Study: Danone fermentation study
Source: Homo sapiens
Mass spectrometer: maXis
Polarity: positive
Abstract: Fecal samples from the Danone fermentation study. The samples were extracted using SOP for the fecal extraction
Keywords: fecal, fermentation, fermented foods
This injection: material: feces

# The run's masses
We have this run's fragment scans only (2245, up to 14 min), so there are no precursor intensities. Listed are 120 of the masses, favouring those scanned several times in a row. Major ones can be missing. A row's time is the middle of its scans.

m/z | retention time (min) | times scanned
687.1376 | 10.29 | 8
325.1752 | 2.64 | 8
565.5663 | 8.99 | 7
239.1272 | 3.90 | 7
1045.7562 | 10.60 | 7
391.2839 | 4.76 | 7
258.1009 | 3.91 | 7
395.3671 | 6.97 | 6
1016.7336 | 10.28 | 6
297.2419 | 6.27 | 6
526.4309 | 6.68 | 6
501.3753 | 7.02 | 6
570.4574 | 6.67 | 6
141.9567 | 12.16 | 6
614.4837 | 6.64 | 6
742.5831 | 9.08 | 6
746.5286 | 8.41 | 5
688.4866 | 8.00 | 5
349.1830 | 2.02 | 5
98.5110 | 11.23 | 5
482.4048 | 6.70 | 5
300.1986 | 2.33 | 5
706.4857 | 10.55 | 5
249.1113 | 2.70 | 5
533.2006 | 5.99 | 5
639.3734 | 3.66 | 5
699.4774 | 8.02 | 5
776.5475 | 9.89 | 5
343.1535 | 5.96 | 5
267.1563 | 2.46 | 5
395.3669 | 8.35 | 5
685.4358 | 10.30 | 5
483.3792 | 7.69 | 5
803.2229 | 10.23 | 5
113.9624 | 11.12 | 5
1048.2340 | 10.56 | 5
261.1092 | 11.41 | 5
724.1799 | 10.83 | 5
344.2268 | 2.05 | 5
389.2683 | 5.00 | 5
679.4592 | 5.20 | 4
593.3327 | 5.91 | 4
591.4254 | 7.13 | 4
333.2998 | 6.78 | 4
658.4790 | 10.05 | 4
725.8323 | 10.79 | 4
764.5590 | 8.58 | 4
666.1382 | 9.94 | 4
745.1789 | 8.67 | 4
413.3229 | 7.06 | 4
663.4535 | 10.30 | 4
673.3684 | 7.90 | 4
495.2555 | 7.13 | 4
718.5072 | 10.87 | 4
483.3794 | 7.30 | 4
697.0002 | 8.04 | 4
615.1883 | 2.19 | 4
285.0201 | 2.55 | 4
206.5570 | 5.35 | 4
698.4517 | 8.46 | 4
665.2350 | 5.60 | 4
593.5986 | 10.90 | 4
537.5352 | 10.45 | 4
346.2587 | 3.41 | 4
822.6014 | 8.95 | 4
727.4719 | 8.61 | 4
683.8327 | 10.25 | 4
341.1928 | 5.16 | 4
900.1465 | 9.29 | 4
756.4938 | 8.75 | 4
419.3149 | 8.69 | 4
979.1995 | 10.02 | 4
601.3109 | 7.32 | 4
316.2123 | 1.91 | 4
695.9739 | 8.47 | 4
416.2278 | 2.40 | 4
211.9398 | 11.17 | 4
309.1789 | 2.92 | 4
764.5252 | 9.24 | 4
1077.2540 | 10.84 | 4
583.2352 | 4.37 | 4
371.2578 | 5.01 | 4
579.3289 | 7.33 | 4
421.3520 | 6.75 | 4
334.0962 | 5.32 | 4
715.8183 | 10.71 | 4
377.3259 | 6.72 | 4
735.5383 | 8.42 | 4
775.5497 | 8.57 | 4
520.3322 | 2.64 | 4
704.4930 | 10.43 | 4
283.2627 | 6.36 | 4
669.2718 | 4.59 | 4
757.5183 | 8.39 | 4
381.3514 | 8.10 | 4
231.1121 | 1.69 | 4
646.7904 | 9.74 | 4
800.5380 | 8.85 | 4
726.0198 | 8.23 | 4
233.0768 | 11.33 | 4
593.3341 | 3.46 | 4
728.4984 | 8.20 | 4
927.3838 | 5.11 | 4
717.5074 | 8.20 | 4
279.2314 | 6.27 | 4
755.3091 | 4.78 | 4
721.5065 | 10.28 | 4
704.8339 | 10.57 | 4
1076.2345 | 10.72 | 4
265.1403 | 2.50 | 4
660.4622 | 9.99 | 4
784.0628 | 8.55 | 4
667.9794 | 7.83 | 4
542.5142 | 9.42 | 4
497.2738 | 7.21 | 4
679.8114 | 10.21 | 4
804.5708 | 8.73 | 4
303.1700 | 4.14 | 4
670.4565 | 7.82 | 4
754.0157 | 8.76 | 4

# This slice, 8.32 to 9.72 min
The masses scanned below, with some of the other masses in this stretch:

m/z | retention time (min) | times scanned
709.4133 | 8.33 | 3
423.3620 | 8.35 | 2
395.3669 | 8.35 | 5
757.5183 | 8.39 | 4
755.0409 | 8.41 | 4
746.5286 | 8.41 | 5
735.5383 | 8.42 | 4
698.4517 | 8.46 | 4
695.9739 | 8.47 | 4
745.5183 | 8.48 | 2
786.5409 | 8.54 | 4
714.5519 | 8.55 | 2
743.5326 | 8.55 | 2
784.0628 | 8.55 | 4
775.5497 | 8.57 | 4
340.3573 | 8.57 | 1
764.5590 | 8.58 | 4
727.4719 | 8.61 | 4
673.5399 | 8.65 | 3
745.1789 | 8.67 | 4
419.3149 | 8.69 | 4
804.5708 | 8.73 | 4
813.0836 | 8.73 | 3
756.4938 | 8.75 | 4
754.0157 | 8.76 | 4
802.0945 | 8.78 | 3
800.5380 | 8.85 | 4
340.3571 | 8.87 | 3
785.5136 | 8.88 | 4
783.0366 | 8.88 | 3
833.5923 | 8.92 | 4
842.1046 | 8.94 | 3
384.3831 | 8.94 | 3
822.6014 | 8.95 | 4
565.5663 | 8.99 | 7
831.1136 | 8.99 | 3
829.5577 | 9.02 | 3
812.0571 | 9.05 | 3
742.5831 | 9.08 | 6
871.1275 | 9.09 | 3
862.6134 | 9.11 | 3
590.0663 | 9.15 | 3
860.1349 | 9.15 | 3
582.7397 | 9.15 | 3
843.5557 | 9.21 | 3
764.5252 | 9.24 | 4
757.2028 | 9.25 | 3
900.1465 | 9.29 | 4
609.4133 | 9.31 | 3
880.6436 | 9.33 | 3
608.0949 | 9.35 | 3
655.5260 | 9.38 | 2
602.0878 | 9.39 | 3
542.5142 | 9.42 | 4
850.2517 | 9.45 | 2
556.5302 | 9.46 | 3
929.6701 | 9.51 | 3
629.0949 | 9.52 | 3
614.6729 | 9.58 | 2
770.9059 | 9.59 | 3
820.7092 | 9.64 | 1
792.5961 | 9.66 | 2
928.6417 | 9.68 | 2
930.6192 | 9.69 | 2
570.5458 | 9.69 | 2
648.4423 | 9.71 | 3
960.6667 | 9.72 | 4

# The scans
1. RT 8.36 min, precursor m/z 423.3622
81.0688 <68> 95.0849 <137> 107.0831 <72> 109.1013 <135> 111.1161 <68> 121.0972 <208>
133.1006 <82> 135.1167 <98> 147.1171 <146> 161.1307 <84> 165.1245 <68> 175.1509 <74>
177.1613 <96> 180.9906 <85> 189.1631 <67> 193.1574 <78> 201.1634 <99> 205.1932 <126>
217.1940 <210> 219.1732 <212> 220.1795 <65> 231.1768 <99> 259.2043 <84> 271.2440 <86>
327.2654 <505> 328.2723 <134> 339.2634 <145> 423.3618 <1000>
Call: Likely formula C30H46O ([M+H]+, ion C30H47O+).

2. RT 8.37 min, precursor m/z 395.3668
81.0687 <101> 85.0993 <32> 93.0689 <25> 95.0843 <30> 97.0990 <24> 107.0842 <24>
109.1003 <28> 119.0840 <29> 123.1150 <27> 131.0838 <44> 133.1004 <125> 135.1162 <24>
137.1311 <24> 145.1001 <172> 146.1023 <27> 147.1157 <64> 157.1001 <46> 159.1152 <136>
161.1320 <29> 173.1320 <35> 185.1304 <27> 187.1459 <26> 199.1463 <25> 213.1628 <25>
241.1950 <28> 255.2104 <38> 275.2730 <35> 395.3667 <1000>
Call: Ion formula probably C29H47+. (p = 0.88).
Candidates, with the chance of each:
  Ikshusterol, CCC(CCC(C)C1CCC2C3C(O)C=C4CC(O)CCC4(C)C3CCC12C)C(C)C as [M+H-2H2O]+: 19%
  Stigmast-4-ene-3,6-diol, CCC(CCC(C)C1CCC2C3CC(O)C4=CC(O)CCC4(C)C3CCC12C)C(C)C as [M+H-2H2O]+: 4%
  CCC(CCC(C)C1CCC2C3C=CC4=CC=CCC4(C)C3CCC12C)C(C)C as [M+H]+: 4%
  other: 73%
Annotated peaks:
  395.3667 C29H47+ precursor
  275.2730 C20H35+ (C9H12 lost)
  255.2104 C19H27+ (C10H20 lost)
  241.1950 C18H25+ (C11H22 lost)
  213.1628 C16H21+ (C13H26 lost)
  173.1320 C13H17+
  161.1320 C12H17+
  159.1152 C12H15+
  157.1001 C12H13+
  147.1157 C11H15+
  145.1001 C11H13+
  137.1311 C10H17+
  135.1162 C10H15+
  133.1004 C10H13+
  109.1003 C8H13+
  107.0842 C8H11+
  95.0843 C7H11+
  93.0689 C7H9+
  81.0687 C6H9+

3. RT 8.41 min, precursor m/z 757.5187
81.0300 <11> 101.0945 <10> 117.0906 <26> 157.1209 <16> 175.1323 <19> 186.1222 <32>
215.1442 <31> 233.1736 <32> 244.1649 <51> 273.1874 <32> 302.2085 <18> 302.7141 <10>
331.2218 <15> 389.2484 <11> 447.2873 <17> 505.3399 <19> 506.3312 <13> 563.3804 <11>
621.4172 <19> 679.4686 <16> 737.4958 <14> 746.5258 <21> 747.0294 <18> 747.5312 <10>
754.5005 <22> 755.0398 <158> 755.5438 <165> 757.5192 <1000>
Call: Ion formula probably C41H75NO9P+. What was isolated is the M+1 isotope of that ion.

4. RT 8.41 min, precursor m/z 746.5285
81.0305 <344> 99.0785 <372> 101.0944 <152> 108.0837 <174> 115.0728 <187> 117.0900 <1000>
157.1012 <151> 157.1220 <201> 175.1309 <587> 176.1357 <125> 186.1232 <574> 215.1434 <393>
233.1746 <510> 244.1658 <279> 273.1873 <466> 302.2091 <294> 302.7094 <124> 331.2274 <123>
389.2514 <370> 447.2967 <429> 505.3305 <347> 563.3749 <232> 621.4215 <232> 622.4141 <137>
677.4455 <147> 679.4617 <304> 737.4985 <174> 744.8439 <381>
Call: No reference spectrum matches. No formula scored well. Fragments with one fitting formula: 157.1220 C9H17O2+, 157.1012 C12H13+.

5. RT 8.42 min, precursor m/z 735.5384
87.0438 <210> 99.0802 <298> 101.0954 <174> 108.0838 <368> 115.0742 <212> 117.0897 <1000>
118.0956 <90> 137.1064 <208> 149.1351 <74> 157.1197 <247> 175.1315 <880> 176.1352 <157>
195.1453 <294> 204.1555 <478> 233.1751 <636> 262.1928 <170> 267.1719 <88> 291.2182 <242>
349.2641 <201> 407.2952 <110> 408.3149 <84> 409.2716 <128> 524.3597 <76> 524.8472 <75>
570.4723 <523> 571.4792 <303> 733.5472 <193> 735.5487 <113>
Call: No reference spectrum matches. No formula scored well. Fragments with one fitting formula: 137.1064 C8H13N2+, 99.0802 C6H11O+, 87.0438 C4H7O2+.

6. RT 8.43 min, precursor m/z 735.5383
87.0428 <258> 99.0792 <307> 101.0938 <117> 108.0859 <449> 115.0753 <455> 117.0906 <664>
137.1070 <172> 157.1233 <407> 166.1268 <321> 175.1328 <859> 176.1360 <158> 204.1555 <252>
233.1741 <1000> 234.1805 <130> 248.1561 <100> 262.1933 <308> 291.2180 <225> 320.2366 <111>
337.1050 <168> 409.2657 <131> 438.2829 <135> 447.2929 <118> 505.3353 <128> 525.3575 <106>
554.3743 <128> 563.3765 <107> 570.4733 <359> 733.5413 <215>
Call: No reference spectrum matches. No formula scored well. Fragments with one fitting formula: 137.1070 C8H13N2+, 117.0906 C6H13O2+, 115.0753 C6H11O2+.

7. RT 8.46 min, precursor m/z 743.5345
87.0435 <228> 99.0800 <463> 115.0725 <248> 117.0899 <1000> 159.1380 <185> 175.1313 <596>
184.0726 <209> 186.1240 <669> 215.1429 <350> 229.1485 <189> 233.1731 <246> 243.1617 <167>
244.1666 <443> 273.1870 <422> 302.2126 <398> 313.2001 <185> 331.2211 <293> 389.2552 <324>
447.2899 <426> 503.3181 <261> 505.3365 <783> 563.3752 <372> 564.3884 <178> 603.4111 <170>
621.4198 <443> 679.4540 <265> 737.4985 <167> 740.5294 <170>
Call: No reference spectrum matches. No formula scored well. Fragments with one fitting formula: 159.1380 C9H19O2+, 99.0800 C6H11O+, 87.0435 C4H7O2+.

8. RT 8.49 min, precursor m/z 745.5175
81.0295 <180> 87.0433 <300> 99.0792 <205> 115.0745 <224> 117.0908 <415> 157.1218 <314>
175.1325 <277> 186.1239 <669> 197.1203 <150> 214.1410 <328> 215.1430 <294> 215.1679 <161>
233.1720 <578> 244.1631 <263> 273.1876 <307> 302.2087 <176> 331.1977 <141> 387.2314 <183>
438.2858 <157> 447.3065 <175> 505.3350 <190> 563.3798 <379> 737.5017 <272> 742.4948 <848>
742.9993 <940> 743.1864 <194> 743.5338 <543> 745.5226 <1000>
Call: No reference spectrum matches. No formula scored well. Fragments with one fitting formula: 157.1218 C9H17O2+, 117.0908 C6H13O2+, 87.0433 C4H7O2+.

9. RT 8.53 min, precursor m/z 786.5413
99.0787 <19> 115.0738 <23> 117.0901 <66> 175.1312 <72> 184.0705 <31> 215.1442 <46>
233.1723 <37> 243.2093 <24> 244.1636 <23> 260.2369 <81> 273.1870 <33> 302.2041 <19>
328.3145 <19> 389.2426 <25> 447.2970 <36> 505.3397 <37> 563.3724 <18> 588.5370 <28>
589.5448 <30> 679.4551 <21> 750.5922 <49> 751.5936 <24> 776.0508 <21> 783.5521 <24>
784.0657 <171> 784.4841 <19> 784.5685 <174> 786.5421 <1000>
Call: Ion formula probably C46H77NO7P+. A better scan would help confirm this.

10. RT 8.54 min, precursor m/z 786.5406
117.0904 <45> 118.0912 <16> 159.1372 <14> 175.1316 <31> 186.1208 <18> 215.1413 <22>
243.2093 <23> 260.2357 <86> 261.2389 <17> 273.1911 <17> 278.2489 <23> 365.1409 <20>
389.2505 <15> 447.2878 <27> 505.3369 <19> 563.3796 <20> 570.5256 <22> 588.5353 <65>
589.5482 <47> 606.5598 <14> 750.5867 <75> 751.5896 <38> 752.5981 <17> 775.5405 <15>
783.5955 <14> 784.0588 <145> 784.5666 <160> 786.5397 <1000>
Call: Ion formula probably C46H77NO7P+. A better scan would help confirm this.

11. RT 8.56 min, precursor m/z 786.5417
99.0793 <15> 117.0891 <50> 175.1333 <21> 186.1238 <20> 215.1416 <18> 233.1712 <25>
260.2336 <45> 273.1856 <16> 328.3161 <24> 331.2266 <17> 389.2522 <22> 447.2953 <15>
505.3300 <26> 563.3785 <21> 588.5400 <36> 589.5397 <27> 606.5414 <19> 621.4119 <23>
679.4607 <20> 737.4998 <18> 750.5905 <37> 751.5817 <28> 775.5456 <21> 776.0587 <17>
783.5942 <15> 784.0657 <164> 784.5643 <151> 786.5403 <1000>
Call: Ion formula probably C46H77NO7P+. A better scan would help confirm this.

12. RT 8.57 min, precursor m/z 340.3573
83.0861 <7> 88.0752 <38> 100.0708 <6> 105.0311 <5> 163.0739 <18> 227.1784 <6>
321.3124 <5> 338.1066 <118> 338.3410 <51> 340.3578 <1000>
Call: Ion formula probably C22H46NO+.

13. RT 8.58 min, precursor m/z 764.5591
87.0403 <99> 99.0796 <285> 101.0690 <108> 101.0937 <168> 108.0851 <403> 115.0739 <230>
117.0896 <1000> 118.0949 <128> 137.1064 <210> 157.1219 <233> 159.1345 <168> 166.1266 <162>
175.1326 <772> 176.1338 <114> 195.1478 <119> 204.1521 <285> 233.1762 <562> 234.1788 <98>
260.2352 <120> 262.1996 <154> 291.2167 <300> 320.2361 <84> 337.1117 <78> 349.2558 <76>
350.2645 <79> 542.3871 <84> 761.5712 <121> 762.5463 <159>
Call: Tentatively the lipid PC 36:4 (C44H80NO8P, [M+H-H2O]+). A better scan would help confirm this. (p = 0.68).
Annotated peaks:
  320.2361 C23H30N+
  262.1996 C13H28NO4+
  260.2352 C18H30N+
  233.1762 C15H23NO+•
  175.1326 C9H19O3+
  157.1219 C9H17O2+
  117.0896 C6H13O2+
  115.0739 C6H11O2+
  99.0796 C6H11O+

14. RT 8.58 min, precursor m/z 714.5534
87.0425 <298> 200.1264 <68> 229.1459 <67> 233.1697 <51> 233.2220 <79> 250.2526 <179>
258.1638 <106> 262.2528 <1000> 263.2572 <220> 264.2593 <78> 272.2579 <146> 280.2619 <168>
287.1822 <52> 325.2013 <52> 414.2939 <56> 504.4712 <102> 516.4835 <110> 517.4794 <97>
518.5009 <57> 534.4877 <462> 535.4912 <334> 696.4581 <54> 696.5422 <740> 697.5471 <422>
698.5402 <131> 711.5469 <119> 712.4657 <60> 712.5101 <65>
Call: Tentatively the lipid HexCer 34:2;O3 (C40H75NO9, [M+H]+). (p = 0.58).
Annotated peaks:
  697.5471 C40H75NO8+•
  534.4877 C34H64NO3+ (C6H12O6 lost)
  517.4794 C31H65O5+ (C9H11NO4 lost)
  280.2619 C18H34NO+
  272.2579 C16H34NO2+
  262.2528 C18H32N+
  250.2526 C17H32N+
  200.1264 C10H18NO3+

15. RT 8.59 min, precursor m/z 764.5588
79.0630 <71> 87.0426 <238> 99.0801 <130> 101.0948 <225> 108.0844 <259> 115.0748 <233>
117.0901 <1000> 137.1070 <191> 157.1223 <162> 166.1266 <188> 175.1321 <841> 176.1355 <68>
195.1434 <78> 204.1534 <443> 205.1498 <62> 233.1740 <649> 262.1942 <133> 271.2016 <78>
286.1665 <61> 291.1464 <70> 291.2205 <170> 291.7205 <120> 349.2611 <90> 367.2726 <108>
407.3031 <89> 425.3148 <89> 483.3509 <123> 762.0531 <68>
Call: Tentatively the lipid PC 36:4 (C44H80NO8P, [M+H-H2O]+). A better scan would help confirm this. (p = 0.68).
Annotated peaks:
  425.3148 C25H46O3P+
  233.1740 C12H25O4+
  175.1321 C9H19O3+
  157.1223 C9H17O2+
  117.0901 C6H13O2+
  115.0748 C6H11O2+
  101.0948 C6H13O+
  99.0801 C6H11O+

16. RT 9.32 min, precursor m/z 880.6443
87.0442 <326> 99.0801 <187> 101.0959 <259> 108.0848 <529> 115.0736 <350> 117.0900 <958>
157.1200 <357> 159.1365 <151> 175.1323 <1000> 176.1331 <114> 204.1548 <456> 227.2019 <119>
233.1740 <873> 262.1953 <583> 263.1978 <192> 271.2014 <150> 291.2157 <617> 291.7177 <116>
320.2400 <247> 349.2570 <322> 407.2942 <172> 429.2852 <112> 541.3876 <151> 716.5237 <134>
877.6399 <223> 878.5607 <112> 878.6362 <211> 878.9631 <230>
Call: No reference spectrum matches. No formula scored well. Fragments with one fitting formula: 101.0959 C6H13O+, 99.0801 C6H11O+, 87.0442 C4H7O2+.

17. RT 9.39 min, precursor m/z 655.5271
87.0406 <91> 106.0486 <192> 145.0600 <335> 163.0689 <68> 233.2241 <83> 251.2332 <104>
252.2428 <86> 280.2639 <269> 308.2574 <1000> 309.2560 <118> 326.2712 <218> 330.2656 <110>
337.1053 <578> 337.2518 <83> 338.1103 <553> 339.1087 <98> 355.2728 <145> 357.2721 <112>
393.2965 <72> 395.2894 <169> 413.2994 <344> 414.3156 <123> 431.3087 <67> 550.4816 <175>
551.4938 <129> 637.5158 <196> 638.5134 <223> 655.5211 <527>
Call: Likely formula C37H70N2O7 ([M+H]+, ion C37H71N2O7+). A better scan would help confirm this. (p = 0.73).
Candidates for C37H70N2O7 [M+H]+, with the chance of each:
  CC(C)CCCCCCCCCCCC(=O)OC(CCCCCCCCCCCC(C)C)CC(=O)NCC(=O)NC(CO)C(=O)O: 16%
  NAGlySer 15:0/17:0, CCCCCCCCCCCCCCC(=O)OC(CCCCCCCC)CCCCCCCC(=O)NCC(=O)NC(CO)C(=O)O: 14%
  CCCC(C)CCCCCCCCCC(CC(=O)NCC(=O)NC(CO)C(=O)O)OC(=O)CCCCCCCCCCCC(C)C: 5%
  CCCCCCCCCCCCCCCC(=O)OC(CCCCCCCCCCCCCC)C(=O)NCC(=O)NC(CO)C(=O)O: 3%
  other: 62%
Annotated peaks:
  655.5211 C37H71N2O7+ precursor
  550.4816 C34H64NO4+ (C3H7NO3 lost)
  431.3087 C22H43N2O6+
  413.2994 C22H41N2O5+
  395.2894 C22H39N2O4+
  357.2721 C19H37N2O4+
  355.2728 C23H35N2O+
  337.2518 C24H33O+
  330.2656 C21H34N2O+•
  326.2712 C22H34N2+•
  309.2560 C23H33+
  308.2574 C19H34NO2+
  145.0600 C5H9N2O3+
  106.0486 C3H8NO3+

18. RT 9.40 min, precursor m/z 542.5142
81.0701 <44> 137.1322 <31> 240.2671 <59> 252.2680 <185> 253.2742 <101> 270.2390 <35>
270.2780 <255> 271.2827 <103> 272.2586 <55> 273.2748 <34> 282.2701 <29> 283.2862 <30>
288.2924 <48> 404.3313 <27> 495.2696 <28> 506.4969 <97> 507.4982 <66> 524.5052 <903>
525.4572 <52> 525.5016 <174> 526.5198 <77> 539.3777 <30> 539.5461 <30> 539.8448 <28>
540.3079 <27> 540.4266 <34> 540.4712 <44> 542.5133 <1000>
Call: Ion formula C33H68NO4+; adduct and structure open. A better scan would help confirm this.

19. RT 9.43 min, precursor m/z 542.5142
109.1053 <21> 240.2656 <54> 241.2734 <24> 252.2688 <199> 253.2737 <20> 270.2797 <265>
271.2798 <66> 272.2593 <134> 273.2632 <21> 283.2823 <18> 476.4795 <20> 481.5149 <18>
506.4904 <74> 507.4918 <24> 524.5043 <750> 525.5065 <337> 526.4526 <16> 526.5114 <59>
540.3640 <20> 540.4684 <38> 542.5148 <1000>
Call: Ion formula C33H68NO4+; adduct and structure open. A better scan would help confirm this.

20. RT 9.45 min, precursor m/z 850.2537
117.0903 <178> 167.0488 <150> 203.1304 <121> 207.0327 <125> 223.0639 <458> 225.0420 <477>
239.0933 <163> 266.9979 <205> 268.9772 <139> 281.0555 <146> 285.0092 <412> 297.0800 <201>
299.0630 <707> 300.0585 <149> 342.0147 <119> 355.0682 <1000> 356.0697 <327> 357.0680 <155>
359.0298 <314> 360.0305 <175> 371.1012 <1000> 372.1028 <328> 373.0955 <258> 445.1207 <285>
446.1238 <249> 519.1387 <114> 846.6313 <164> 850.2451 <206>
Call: Likely siloxane background ion. (p = 0.95)

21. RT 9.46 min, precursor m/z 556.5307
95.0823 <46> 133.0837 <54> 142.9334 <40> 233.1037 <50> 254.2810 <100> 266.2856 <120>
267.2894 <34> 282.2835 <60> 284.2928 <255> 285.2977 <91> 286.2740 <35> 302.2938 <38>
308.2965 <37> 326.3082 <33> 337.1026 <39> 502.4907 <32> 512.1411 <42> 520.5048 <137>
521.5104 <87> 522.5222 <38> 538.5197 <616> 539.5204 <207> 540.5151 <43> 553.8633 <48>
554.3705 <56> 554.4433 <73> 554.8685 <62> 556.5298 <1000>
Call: Likely formula C34H69NO4 ([M+H]+, ion C34H70NO4+). A better scan would help confirm this. (p = 0.77).
Annotated peaks:
  556.5298 C34H70NO4+ precursor
  538.5197 C34H68NO3+ (H2O lost)
  520.5048 C34H66NO2+ (2 H2O lost)
  286.2740 C17H36NO2+
  284.2928 C18H38NO+

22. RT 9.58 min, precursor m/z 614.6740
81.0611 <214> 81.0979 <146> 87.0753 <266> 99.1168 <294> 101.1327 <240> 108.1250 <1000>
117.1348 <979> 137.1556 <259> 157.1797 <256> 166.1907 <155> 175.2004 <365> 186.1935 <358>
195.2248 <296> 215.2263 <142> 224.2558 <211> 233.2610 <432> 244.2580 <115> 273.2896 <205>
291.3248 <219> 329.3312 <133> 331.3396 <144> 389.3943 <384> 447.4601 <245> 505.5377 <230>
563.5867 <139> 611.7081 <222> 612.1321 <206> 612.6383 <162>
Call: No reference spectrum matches. No formula scored well. Fragments with one fitting formula: 101.1327 C7H17+, 99.1168 C7H15+.

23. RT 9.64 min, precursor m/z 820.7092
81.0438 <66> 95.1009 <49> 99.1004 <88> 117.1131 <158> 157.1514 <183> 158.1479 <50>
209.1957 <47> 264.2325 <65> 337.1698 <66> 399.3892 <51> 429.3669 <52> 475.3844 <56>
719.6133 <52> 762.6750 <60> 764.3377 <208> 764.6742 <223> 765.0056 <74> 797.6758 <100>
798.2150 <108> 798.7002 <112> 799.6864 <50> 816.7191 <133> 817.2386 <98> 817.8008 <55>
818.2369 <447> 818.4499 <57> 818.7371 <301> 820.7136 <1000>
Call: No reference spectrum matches. No formula scored well. Fragments with one fitting formula: 117.1131 C4H13N4+, 81.0438 C4H5N2+.

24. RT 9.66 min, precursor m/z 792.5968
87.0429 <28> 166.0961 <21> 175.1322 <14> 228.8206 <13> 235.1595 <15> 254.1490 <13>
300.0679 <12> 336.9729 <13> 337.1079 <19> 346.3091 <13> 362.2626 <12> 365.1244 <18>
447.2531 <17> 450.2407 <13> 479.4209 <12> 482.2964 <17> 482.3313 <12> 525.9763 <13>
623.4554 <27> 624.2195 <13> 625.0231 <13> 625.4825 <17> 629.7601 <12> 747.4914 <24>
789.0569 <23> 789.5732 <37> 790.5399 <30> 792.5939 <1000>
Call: Ion formula C44H83NNaO9+; adduct and structure open. Another ion of the same compound would help confirm this.

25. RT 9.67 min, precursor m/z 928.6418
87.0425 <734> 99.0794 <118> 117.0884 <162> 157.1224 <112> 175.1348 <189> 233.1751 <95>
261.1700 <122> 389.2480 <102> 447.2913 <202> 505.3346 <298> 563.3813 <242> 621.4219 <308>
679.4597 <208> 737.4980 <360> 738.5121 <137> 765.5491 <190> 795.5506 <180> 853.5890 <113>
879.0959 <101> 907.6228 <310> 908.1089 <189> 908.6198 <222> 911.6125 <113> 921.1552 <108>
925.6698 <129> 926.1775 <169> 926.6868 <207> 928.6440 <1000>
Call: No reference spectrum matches. No formula scored well. Neutral losses: NH3 to 911.6125.

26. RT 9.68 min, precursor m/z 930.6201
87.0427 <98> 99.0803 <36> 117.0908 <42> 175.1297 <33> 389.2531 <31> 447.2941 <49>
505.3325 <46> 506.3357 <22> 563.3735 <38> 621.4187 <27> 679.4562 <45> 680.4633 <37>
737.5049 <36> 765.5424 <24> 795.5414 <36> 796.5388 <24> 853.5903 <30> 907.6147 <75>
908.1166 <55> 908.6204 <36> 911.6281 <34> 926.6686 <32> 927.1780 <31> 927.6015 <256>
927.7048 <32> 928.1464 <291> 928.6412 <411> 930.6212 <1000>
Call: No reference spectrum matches. No formula scored well. Fragments with one fitting formula: 117.0908 C6H13O2+, 99.0803 C6H11O+.

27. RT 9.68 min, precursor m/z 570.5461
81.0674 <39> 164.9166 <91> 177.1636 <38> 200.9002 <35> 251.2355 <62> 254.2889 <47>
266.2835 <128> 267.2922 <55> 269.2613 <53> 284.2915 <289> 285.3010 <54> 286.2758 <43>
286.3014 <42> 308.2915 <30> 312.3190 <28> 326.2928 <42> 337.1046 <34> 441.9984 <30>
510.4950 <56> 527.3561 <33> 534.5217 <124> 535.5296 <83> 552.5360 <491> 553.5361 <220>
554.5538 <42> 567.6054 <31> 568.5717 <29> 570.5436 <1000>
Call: Ion formula C35H72NO4+; adduct and structure open. A better scan would help confirm this.

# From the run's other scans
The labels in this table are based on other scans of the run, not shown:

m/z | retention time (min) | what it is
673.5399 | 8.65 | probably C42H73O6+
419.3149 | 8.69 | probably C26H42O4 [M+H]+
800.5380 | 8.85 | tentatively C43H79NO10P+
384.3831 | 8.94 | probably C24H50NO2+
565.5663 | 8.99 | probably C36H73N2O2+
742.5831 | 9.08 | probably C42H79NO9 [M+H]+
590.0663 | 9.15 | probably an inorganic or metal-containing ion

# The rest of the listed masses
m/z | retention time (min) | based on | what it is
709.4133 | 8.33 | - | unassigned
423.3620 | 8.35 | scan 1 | probably C30H46O [M+H]+
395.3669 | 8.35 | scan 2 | tentatively C29H47+
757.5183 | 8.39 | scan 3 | perhaps an isotope peak of C41H75NO9P+
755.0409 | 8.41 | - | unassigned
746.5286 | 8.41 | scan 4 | unassigned
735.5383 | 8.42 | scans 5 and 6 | unassigned
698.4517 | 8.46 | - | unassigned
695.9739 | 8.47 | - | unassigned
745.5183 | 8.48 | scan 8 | unassigned
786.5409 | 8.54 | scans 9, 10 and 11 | tentatively C46H77NO7P+
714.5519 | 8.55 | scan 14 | tentatively HexCer 34:2;O3, C40H75NO9 [M+H]+
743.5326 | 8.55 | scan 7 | unassigned
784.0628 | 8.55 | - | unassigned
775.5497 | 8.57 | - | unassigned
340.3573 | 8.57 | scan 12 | tentatively C22H46NO+
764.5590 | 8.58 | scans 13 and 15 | tentatively PC 36:4, C44H80NO8P [M+H-H2O]+
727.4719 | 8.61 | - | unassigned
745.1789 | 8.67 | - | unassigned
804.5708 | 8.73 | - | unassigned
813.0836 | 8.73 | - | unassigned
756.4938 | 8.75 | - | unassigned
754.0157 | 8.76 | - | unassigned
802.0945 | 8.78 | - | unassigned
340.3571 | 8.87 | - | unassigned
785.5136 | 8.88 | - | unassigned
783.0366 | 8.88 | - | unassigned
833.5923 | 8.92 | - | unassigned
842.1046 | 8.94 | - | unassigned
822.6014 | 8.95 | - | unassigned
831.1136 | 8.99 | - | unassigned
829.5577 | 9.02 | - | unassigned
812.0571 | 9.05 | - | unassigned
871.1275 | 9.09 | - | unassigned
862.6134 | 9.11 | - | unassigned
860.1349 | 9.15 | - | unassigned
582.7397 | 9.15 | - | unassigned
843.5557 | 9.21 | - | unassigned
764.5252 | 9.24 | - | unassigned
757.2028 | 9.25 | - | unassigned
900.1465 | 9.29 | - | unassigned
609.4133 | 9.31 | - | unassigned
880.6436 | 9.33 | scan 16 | unassigned
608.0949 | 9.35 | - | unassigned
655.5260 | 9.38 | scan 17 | probably C37H70N2O7 [M+H]+
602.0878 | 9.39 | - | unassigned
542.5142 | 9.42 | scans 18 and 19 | probably C33H68NO4+
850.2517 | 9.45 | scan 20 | probably a siloxane background ion
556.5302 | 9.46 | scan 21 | probably C34H69NO4 [M+H]+
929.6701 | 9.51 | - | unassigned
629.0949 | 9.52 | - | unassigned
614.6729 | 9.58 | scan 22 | unassigned
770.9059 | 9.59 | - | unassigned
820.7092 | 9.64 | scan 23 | unassigned
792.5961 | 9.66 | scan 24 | probably C44H83NNaO9+
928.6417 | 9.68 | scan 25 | unassigned
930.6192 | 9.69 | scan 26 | unassigned
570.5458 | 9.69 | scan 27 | probably C35H72NO4+
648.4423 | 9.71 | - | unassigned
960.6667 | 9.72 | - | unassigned